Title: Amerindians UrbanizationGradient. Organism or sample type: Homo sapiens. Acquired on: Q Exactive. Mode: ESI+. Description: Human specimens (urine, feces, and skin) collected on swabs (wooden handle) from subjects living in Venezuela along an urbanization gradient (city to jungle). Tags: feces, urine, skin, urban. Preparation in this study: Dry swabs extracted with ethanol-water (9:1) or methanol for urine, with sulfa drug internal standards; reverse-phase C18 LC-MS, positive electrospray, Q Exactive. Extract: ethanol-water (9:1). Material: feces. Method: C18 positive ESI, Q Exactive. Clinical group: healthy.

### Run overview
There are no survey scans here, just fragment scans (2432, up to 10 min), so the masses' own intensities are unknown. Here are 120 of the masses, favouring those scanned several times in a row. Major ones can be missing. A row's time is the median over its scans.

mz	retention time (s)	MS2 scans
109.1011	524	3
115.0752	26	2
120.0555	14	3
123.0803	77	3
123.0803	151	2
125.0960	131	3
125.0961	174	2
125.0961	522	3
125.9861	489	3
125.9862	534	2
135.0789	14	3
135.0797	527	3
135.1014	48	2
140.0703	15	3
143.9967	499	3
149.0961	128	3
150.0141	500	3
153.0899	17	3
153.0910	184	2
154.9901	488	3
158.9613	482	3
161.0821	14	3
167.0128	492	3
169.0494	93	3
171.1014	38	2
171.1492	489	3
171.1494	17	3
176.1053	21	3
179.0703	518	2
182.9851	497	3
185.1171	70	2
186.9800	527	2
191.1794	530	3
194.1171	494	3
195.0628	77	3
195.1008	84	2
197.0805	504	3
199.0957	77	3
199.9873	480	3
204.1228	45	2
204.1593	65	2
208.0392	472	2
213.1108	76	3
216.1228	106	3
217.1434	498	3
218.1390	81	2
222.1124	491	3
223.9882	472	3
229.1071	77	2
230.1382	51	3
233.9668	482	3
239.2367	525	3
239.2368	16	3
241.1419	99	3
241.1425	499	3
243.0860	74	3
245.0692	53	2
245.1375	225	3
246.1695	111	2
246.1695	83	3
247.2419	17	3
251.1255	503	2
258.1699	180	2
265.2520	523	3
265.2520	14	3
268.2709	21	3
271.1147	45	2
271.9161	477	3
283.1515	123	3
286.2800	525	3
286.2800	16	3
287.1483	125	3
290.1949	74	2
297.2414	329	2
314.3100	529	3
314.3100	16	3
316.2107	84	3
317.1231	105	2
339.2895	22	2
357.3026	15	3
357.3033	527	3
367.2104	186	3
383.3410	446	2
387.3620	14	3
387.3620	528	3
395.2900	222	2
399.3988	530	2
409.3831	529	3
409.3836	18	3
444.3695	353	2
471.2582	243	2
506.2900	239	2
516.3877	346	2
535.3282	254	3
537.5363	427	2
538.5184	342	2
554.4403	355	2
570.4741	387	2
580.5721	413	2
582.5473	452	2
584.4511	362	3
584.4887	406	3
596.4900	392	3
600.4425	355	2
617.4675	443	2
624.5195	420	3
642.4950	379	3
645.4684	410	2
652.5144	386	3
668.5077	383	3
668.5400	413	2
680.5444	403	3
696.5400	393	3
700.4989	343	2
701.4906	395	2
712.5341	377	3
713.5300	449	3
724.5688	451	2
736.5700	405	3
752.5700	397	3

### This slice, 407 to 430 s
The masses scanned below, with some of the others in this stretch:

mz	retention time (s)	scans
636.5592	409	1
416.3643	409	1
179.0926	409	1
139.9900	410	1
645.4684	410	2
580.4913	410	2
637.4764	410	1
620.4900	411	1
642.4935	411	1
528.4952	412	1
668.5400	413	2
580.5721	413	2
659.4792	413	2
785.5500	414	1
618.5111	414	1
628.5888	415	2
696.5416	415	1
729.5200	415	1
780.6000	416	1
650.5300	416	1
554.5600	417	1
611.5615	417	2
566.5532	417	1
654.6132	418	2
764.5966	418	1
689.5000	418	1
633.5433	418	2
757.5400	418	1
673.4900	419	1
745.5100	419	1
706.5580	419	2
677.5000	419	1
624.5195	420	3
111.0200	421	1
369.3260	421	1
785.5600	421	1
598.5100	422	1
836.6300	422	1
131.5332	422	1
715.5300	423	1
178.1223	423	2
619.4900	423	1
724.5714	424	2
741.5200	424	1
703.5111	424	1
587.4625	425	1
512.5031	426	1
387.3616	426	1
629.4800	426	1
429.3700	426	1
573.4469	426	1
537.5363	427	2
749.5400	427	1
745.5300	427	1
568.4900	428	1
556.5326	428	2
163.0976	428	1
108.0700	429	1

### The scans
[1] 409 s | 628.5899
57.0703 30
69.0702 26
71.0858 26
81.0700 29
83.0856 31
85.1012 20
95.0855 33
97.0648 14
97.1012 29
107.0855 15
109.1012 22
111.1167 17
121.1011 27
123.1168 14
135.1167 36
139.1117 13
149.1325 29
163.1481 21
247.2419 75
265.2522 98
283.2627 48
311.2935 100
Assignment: Tentatively (18-ethoxy-18-oxooctadecan-7-yl) 12-hydroxyoctadecanoate, CCCCCCC(O)CCCCCCCCCCC(=O)OC(CCCCCC)CCCCCCCCCCC(=O)OCC or a related isomer (C38H74O5, [M+NH4]+).
Candidates for C38H74O5 [M+NH4]+, with the chance of each:
- (18-ethoxy-18-oxooctadecan-7-yl) 12-hydroxyoctadecanoate, CCCCCCC(O)CCCCCCCCCCC(=O)OC(CCCCCC)CCCCCCCCCCC(=O)OCC 22%
- not listed 78%
Fragment ions:
- 57.0703 = C4H9+
- 69.0702 = C5H9+
- 71.0858 = C5H11+
- 81.0700 = C6H9+
- 83.0856 = C6H11+
- 85.1012 = C6H13+
- 95.0855 = C7H11+
- 97.0648 = C6H9O+
- 97.1012 = C7H13+
- 107.0855 = C8H11+
- 109.1012 = C8H13+
- 111.1167 = C8H15+
- 123.1168 = C9H15+
- 139.1117 = C9H15O+
- 149.1325 = C11H17+
- 163.1481 = C12H19+
- 247.2419 = C18H31+
- 265.2522 = C18H33O+
- 283.2627 = C18H35O2+
- 311.2935 = C20H39O2+

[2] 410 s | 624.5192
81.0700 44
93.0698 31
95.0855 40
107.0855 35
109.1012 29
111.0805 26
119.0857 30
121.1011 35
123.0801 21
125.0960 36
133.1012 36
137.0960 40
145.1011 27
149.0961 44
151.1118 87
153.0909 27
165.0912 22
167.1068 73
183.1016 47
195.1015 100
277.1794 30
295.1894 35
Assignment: Best ion formula, uncertain: C37H70NO6+.
Fragment ions:
- 81.0700 = C6H9+
- 93.0698 = C7H9+
- 95.0855 = C7H11+
- 107.0855 = C8H11+
- 109.1012 = C8H13+
- 111.0805 = C7H11O+
- 119.0857 = C9H11+
- 137.0960 = C9H13O+
- 145.1011 = C11H13+
- 151.1118 = C10H15O+
- 153.0909 = C9H13O2+
- 165.0912 = C10H13O2+
- 167.1068 = C10H15O2+
- 183.1016 = C10H15O3+
- 195.1015 = C11H15O3+
- 277.1794 = C17H25O3+
- 295.1894 = C17H27O4+

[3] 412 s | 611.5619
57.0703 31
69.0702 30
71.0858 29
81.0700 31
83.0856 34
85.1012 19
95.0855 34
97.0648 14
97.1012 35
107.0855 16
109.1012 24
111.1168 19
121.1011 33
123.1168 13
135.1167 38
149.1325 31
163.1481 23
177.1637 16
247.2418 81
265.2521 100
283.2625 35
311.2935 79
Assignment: Appears at about the same time as scan 1, and the two masses fit one molecule, C38H74O5, as [M+NH4]+ there and [M+H]+ here. So this ion is probably C38H75O5+.
Fragment ions:
- 57.0703 = C4H9+
- 69.0702 = C5H9+
- 71.0858 = C5H11+
- 81.0700 = C6H9+
- 83.0856 = C6H11+
- 85.1012 = C6H13+
- 95.0855 = C7H11+
- 97.0648 = C6H9O+
- 97.1012 = C7H13+
- 107.0855 = C8H11+
- 109.1012 = C8H13+
- 111.1168 = C8H15+
- 123.1168 = C9H15+
- 149.1325 = C11H17+
- 163.1481 = C12H19+
- 177.1637 = C13H21+
- 247.2418 = C18H31+
- 265.2521 = C18H33O+
- 283.2625 = C18H35O2+
- 311.2935 = C20H39O2+

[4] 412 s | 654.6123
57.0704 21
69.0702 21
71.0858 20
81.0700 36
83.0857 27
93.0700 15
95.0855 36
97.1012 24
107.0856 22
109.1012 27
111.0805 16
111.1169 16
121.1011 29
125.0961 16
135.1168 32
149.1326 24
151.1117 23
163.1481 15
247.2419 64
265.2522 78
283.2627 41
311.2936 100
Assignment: Fragments with one fitting formula: 163.1481 C12H19+, 149.1326 C11H17+, 111.1169 C8H15+, 109.1012 C8H13+, 107.0856 C8H11+, 97.1012 C7H13+, 95.0855 C7H11+, 93.0700 C7H9+, 83.0857 C6H11+, 81.0700 C6H9+, 71.0858 C5H11+, 69.0702 C5H9+, 57.0704 C4H9+. Formula: undetermined. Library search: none.

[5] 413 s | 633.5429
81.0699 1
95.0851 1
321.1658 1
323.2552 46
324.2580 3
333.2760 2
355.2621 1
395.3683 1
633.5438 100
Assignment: Comes out with scan 1, and together they fit one molecule, C38H74O5, as [M+NH4]+ there and [M+Na]+ here. Going by this scan only: Best ion formula, uncertain: C40H73O5+. A better scan would help confirm this.

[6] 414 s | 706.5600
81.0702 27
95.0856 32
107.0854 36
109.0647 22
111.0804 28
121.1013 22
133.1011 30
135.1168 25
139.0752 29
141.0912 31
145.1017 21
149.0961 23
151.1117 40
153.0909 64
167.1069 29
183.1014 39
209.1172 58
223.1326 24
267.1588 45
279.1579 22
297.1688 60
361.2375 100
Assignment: Best ion formula, uncertain: C42H76NO7+. This ion alone may not settle the call.
Fragment ions:
- 81.0702 = C6H9+
- 95.0856 = C7H11+
- 107.0854 = C8H11+
- 109.0647 = C7H9O+
- 111.0804 = C7H11O+
- 139.0752 = C8H11O2+
- 141.0912 = C8H13O2+
- 145.1017 = C11H13+
- 151.1117 = C10H15O+
- 153.0909 = C9H13O2+
- 167.1069 = C10H15O2+
- 183.1014 = C10H15O3+
- 209.1172 = C12H17O3+
- 223.1326 = C13H19O3+
- 267.1588 = C15H23O4+
- 279.1579 = C16H23O4+
- 297.1688 = C16H25O5+
- 361.2375 = C22H33O4+

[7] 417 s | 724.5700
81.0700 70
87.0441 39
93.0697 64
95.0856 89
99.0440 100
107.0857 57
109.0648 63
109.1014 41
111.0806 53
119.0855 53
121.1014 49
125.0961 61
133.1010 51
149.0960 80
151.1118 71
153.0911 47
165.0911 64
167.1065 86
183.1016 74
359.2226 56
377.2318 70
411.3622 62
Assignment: Tentative formulas, best first: C42H78NO8+ 0.59. Top candidate: [M+H]+ of C42H77NO8. Assuming C42H78NO8+: peaks explained: 377.2318 C22H33O5+, 359.2226 C22H31O4+, 183.1016 C10H15O3+, 167.1065 C10H15O2+, 165.0911 C10H13O2+, 153.0911 C9H13O2+, 151.1118 C10H15O+, 119.0855 C9H11+, 111.0806 C7H11O+, 109.1014 C8H13+, 109.0648 C7H9O+, 107.0857 C8H11+, 99.0440 C5H7O2+, 95.0856 C7H11+, 93.0697 C7H9+, 87.0441 C4H7O2+, 81.0700 C6H9+. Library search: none.

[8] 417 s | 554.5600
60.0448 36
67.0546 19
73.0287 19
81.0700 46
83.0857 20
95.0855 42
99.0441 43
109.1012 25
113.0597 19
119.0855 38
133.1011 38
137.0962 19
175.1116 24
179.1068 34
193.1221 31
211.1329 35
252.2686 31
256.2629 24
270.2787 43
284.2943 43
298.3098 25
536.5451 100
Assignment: Best ion formula, uncertain: C34H72N3O2+. This ion alone may not settle the call.
Fragment ions:
- 60.0448 = C2H6NO+
- 67.0546 = C5H7+
- 73.0287 = C3H5O2+
- 81.0700 = C6H9+
- 83.0857 = C6H11+
- 95.0855 = C7H11+
- 99.0441 = C5H7O2+
- 109.1012 = C8H13+
- 113.0597 = C6H9O2+
- 119.0855 = C9H11+
- 137.0962 = C9H13O+
- 175.1116 = C12H15O+
- 179.1068 = C11H15O2+
- 193.1221 = C12H17O2+
- 252.2686 = C17H34N+
- 256.2629 = C16H34NO+
- 270.2787 = C17H36NO+
- 284.2943 = C18H38NO+
- 298.3098 = C19H40NO+

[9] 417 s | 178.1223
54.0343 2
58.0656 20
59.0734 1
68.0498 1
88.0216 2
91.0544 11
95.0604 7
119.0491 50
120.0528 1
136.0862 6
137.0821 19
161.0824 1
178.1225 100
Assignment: Ion formula C11H16NO+; adduct and structure open.
Candidates for C11H16NO [M]+, with the chance of each:
- trimethyl(phenacyl)azanium, C[N+](C)(C)CC(=O)c1ccccc1 45%
- (4-formylphenyl)methyl-trimethylazanium, C[N+](C)(C)Cc1ccc(C=O)cc1 7%
- trimethyl-(2-oxo-1-phenylethyl)azanium, C[N+](C)(C)C(C=O)c1ccccc1 4%
- not listed 44%
Fragment ions:
- 54.0343 = C3H4N+
- 58.0656 = C3H8N+
- 91.0544 = C7H7+ (loss of C4H9NO)
- 119.0491 = C8H7O+ (loss of C3H9N)
- 178.1225 = C11H16NO+ precursor

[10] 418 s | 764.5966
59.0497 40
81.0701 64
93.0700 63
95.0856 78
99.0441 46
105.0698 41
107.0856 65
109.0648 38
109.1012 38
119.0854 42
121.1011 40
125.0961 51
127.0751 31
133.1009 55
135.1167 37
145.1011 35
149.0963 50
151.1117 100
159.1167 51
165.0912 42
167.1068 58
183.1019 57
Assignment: Fragments with one fitting formula: 159.1167 C12H15+, 145.1011 C11H13+, 119.0854 C9H11+, 109.1012 C8H13+, 107.0856 C8H11+, 105.0698 C8H9+, 95.0856 C7H11+, 93.0700 C7H9+, 81.0701 C6H9+, 59.0497 C3H7O+. Formula: undetermined. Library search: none.

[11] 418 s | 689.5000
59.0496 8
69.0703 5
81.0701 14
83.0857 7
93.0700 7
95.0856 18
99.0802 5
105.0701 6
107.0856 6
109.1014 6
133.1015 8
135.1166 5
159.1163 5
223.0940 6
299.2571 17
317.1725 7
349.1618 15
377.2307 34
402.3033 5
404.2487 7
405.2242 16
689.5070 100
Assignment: Fragments with one fitting formula: 159.1163 C12H15+, 109.1014 C8H13+, 107.0856 C8H11+, 105.0701 C8H9+, 95.0856 C7H11+, 93.0700 C7H9+, 83.0857 C6H11+, 81.0701 C6H9+, 69.0703 C5H9+, 59.0496 C3H7O+. Formula: undetermined. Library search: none.

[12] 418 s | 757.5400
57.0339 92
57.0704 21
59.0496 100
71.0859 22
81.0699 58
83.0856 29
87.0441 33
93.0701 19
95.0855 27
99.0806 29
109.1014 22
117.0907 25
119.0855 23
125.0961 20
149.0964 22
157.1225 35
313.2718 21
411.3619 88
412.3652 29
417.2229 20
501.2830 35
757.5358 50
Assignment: Fragments with one fitting formula: 119.0855 C9H11+, 109.1014 C8H13+, 95.0855 C7H11+, 93.0701 C7H9+, 87.0441 C4H7O2+, 83.0856 C6H11+, 81.0699 C6H9+, 71.0859 C5H11+, 59.0496 C3H7O+, 57.0704 C4H9+, 57.0339 C3H5O+. Formula: undetermined. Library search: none.

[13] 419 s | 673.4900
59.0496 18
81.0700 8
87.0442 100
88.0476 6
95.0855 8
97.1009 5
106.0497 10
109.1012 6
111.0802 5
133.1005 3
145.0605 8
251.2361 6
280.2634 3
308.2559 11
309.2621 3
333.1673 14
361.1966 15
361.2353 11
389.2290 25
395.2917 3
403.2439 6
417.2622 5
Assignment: Fragments with one fitting formula: 145.0605 C5H9N2O3+, 109.1012 C8H13+, 106.0497 C3H8NO3+, 97.1009 C7H13+, 95.0855 C7H11+, 87.0442 C4H7O2+, 81.0700 C6H9+, 59.0496 C3H7O+. Formula: undetermined. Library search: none.

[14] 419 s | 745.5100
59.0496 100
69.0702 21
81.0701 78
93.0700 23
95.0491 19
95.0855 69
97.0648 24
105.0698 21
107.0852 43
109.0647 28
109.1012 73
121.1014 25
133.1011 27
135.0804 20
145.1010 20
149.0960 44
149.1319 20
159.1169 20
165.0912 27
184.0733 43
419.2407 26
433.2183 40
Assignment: Fragments with one fitting formula: 159.1169 C12H15+, 149.1319 C11H17+, 145.1010 C11H13+, 109.1012 C8H13+, 107.0852 C8H11+, 105.0698 C8H9+, 95.0855 C7H11+, 93.0700 C7H9+, 81.0701 C6H9+, 69.0702 C5H9+, 59.0496 C3H7O+. Formula: undetermined. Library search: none.

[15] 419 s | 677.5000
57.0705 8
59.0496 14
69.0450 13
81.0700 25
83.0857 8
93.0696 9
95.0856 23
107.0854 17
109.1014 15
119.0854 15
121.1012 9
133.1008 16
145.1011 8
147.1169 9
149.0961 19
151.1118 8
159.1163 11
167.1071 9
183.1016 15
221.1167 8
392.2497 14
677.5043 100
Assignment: Fragments with one fitting formula: 159.1163 C12H15+, 147.1169 C11H15+, 145.1011 C11H13+, 119.0854 C9H11+, 109.1014 C8H13+, 107.0854 C8H11+, 95.0856 C7H11+, 93.0696 C7H9+, 83.0857 C6H11+, 81.0700 C6H9+, 69.0450 C3H5N2+, 59.0496 C3H7O+, 57.0705 C4H9+. Formula: undetermined. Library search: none.

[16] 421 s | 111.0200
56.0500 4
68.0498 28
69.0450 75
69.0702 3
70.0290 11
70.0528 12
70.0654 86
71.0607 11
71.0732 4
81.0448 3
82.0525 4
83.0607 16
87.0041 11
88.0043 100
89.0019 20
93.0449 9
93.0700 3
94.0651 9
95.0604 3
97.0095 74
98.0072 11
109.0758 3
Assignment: Formula: undetermined. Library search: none.

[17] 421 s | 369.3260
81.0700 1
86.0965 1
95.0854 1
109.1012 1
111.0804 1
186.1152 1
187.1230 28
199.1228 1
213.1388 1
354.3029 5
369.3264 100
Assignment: Best ion formula, uncertain: C25H41N2+.
Fragment ions:
- 95.0854 = C7H11+
- 109.1012 = C8H13+
- 187.1230 = C12H15N2+
- 199.1228 = C13H15N2+
- 354.3029 = C24H38N2+•
- 369.3264 = C25H41N2+ precursor

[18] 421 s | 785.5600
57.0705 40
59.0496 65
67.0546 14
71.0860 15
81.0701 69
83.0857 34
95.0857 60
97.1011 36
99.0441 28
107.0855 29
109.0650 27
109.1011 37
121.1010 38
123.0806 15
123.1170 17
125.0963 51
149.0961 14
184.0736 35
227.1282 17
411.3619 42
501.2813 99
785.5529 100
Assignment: Fragments with one fitting formula: 123.1170 C9H15+, 109.1011 C8H13+, 107.0855 C8H11+, 97.1011 C7H13+, 95.0857 C7H11+, 83.0857 C6H11+, 81.0701 C6H9+, 71.0860 C5H11+, 67.0546 C5H7+, 59.0496 C3H7O+, 57.0705 C4H9+. Formula: undetermined. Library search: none.

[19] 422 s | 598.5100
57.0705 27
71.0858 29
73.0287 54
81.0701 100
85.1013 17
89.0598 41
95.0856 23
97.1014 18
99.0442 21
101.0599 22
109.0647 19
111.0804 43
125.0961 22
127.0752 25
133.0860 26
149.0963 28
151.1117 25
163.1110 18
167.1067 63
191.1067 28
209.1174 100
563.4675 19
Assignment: Fragments with one fitting formula: 97.1014 C7H13+, 95.0856 C7H11+, 89.0598 C4H9O2+, 85.1013 C6H13+, 81.0701 C6H9+, 73.0287 C3H5O2+, 71.0858 C5H11+, 57.0705 C4H9+. Formula: undetermined. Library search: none.

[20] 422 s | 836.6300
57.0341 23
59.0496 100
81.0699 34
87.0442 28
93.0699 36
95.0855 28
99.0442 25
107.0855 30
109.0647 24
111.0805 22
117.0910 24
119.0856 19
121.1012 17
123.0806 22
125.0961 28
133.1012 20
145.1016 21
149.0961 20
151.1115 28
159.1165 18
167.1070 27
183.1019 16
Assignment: Fragments with one fitting formula: 159.1165 C12H15+, 145.1016 C11H13+, 119.0856 C9H11+, 107.0855 C8H11+, 95.0855 C7H11+, 93.0699 C7H9+, 87.0442 C4H7O2+, 81.0699 C6H9+, 59.0496 C3H7O+, 57.0341 C3H5O+. Formula: undetermined. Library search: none.

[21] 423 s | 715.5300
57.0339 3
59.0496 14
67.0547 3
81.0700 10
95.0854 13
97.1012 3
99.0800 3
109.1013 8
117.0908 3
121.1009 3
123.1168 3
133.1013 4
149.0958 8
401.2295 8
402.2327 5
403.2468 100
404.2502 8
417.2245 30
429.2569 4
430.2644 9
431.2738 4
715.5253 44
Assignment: Fragments with one fitting formula: 109.1013 C8H13+, 95.0854 C7H11+, 81.0700 C6H9+, 59.0496 C3H7O+. Formula: undetermined. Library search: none.

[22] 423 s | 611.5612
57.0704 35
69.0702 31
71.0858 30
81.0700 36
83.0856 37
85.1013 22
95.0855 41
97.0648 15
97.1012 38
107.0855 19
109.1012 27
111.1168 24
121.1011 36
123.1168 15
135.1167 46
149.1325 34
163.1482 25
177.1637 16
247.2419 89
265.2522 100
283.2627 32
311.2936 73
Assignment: This mass peaks at the same time as that of scan 1, and the two masses fit one molecule, C38H74O5, as [M+NH4]+ there and [M+H]+ here. So this ion is probably C38H75O5+.
Fragment ions:
- 57.0704 = C4H9+
- 69.0702 = C5H9+
- 71.0858 = C5H11+
- 81.0700 = C6H9+
- 83.0856 = C6H11+
- 85.1013 = C6H13+
- 95.0855 = C7H11+
- 97.0648 = C6H9O+
- 97.1012 = C7H13+
- 107.0855 = C8H11+
- 109.1012 = C8H13+
- 111.1168 = C8H15+
- 123.1168 = C9H15+
- 149.1325 = C11H17+
- 163.1482 = C12H19+
- 177.1637 = C13H21+
- 247.2419 = C18H31+
- 265.2522 = C18H33O+
- 283.2627 = C18H35O2+
- 311.2936 = C20H39O2+

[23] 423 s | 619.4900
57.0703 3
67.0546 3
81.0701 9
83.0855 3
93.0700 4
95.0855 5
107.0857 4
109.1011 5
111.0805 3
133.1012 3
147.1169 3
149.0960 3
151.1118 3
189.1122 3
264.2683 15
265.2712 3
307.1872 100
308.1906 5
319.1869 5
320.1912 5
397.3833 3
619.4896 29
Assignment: Best ion formula, uncertain: C36H68NaO6+.
Fragment ions:
- 81.0701 = C6H9+
- 95.0855 = C7H11+
- 109.1011 = C8H13+
- 307.1872 = C16H28NaO4+
- 319.1869 = C17H28NaO4+
- 619.4896 = C36H68NaO6+ precursor

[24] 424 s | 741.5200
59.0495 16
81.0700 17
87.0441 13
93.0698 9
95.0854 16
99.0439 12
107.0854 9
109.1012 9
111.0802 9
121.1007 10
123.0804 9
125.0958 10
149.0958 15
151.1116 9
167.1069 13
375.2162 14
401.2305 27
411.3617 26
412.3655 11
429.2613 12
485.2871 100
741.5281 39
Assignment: Fragments with one fitting formula: 109.1012 C8H13+, 107.0854 C8H11+, 95.0854 C7H11+, 93.0698 C7H9+, 87.0441 C4H7O2+, 81.0700 C6H9+, 59.0495 C3H7O+. Formula: undetermined. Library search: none.

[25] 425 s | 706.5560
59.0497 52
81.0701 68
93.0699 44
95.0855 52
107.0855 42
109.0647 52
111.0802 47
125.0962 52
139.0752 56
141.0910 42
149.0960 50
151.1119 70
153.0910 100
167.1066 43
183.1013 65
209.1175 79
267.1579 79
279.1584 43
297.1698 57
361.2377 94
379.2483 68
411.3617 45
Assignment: Fragments with one fitting formula: 107.0855 C8H11+, 95.0855 C7H11+, 93.0699 C7H9+, 81.0701 C6H9+, 59.0497 C3H7O+. Formula: undetermined. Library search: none.

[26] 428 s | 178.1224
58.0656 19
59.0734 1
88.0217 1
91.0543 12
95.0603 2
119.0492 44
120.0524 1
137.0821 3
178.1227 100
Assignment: Ion formula C11H16NO+; adduct and structure open. Class: Benzene and substituted derivatives.
Candidates for C11H16NO [M]+, with the chance of each:
- (3-formylphenyl)methyl-trimethylazanium, C[N+](C)(C)Cc1cccc(C=O)c1 18%
- (2-formylphenyl)methyl-trimethylazanium, C[N+](C)(C)Cc1ccccc1C=O 18%
- trimethyl(phenacyl)azanium, C[N+](C)(C)CC(=O)c1ccccc1 16%
- (4-formylphenyl)methyl-trimethylazanium, C[N+](C)(C)Cc1ccc(C=O)cc1 4%
- not listed 44%
Fragment ions:
- 58.0656 = C3H8N+
- 91.0543 = C7H7+ (loss of C4H9NO)
- 119.0492 = C8H7O+ (loss of C3H9N)
- 178.1227 = C11H16NO+ precursor

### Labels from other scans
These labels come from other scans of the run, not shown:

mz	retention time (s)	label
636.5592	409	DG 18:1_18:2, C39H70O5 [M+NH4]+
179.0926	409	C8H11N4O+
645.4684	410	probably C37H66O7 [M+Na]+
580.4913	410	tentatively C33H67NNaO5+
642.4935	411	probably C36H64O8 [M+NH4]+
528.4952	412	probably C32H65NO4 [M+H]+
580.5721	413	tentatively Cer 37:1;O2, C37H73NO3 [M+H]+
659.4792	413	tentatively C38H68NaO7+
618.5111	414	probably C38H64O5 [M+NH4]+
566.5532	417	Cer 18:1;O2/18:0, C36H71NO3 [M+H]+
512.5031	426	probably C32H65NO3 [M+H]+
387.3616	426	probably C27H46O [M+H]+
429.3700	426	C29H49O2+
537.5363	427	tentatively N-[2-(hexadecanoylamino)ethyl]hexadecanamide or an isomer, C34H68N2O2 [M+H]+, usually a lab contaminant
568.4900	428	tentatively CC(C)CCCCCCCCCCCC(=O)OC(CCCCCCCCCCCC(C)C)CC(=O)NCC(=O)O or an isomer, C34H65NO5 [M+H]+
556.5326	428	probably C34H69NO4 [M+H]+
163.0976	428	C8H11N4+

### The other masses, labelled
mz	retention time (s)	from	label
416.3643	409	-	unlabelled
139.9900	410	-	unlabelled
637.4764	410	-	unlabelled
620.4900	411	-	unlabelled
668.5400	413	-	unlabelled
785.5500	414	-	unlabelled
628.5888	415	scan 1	tentatively (18-ethoxy-18-oxooctadecan-7-yl) 12-hydroxyoctadecanoate or an isomer, C38H74O5 [M+NH4]+
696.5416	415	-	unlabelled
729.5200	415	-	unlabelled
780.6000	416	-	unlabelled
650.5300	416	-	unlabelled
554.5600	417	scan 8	tentatively C34H72N3O2+
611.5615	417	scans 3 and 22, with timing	probably [M+H]+ of the molecule that gives 628.5888 (C38H74O5)
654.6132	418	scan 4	unlabelled
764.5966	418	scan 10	unlabelled
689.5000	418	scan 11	unlabelled
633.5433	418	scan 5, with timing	tentatively C40H73O5+, though it may just be [M+Na]+ of the molecule that gives 628.5888 (C38H74O5)
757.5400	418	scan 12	unlabelled
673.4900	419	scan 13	unlabelled
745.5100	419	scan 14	unlabelled
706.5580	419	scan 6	tentatively C42H76NO7+
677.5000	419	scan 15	unlabelled
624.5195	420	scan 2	tentatively C37H70NO6+
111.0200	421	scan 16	unlabelled
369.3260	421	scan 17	tentatively C25H41N2+
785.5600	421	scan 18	unlabelled
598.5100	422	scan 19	unlabelled
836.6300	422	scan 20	unlabelled
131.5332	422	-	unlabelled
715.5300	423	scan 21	unlabelled
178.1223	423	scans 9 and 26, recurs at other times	C11H16NO+ (perhaps background, or a peak's tail)
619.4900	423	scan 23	tentatively C36H68NaO6+
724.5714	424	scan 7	unlabelled
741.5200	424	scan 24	unlabelled
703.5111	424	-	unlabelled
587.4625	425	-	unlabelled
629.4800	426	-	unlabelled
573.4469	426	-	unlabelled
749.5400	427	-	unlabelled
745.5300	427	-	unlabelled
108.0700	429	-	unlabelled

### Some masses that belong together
- At 415 s, 2 masses probably come from one molecule, tentatively (18-ethoxy-18-oxooctadecan-7-yl) 12-hydroxyoctadecanoate or an isomer (C38H74O5): 628.5888 [M+NH4]+ and 611.5615 [M+H]+.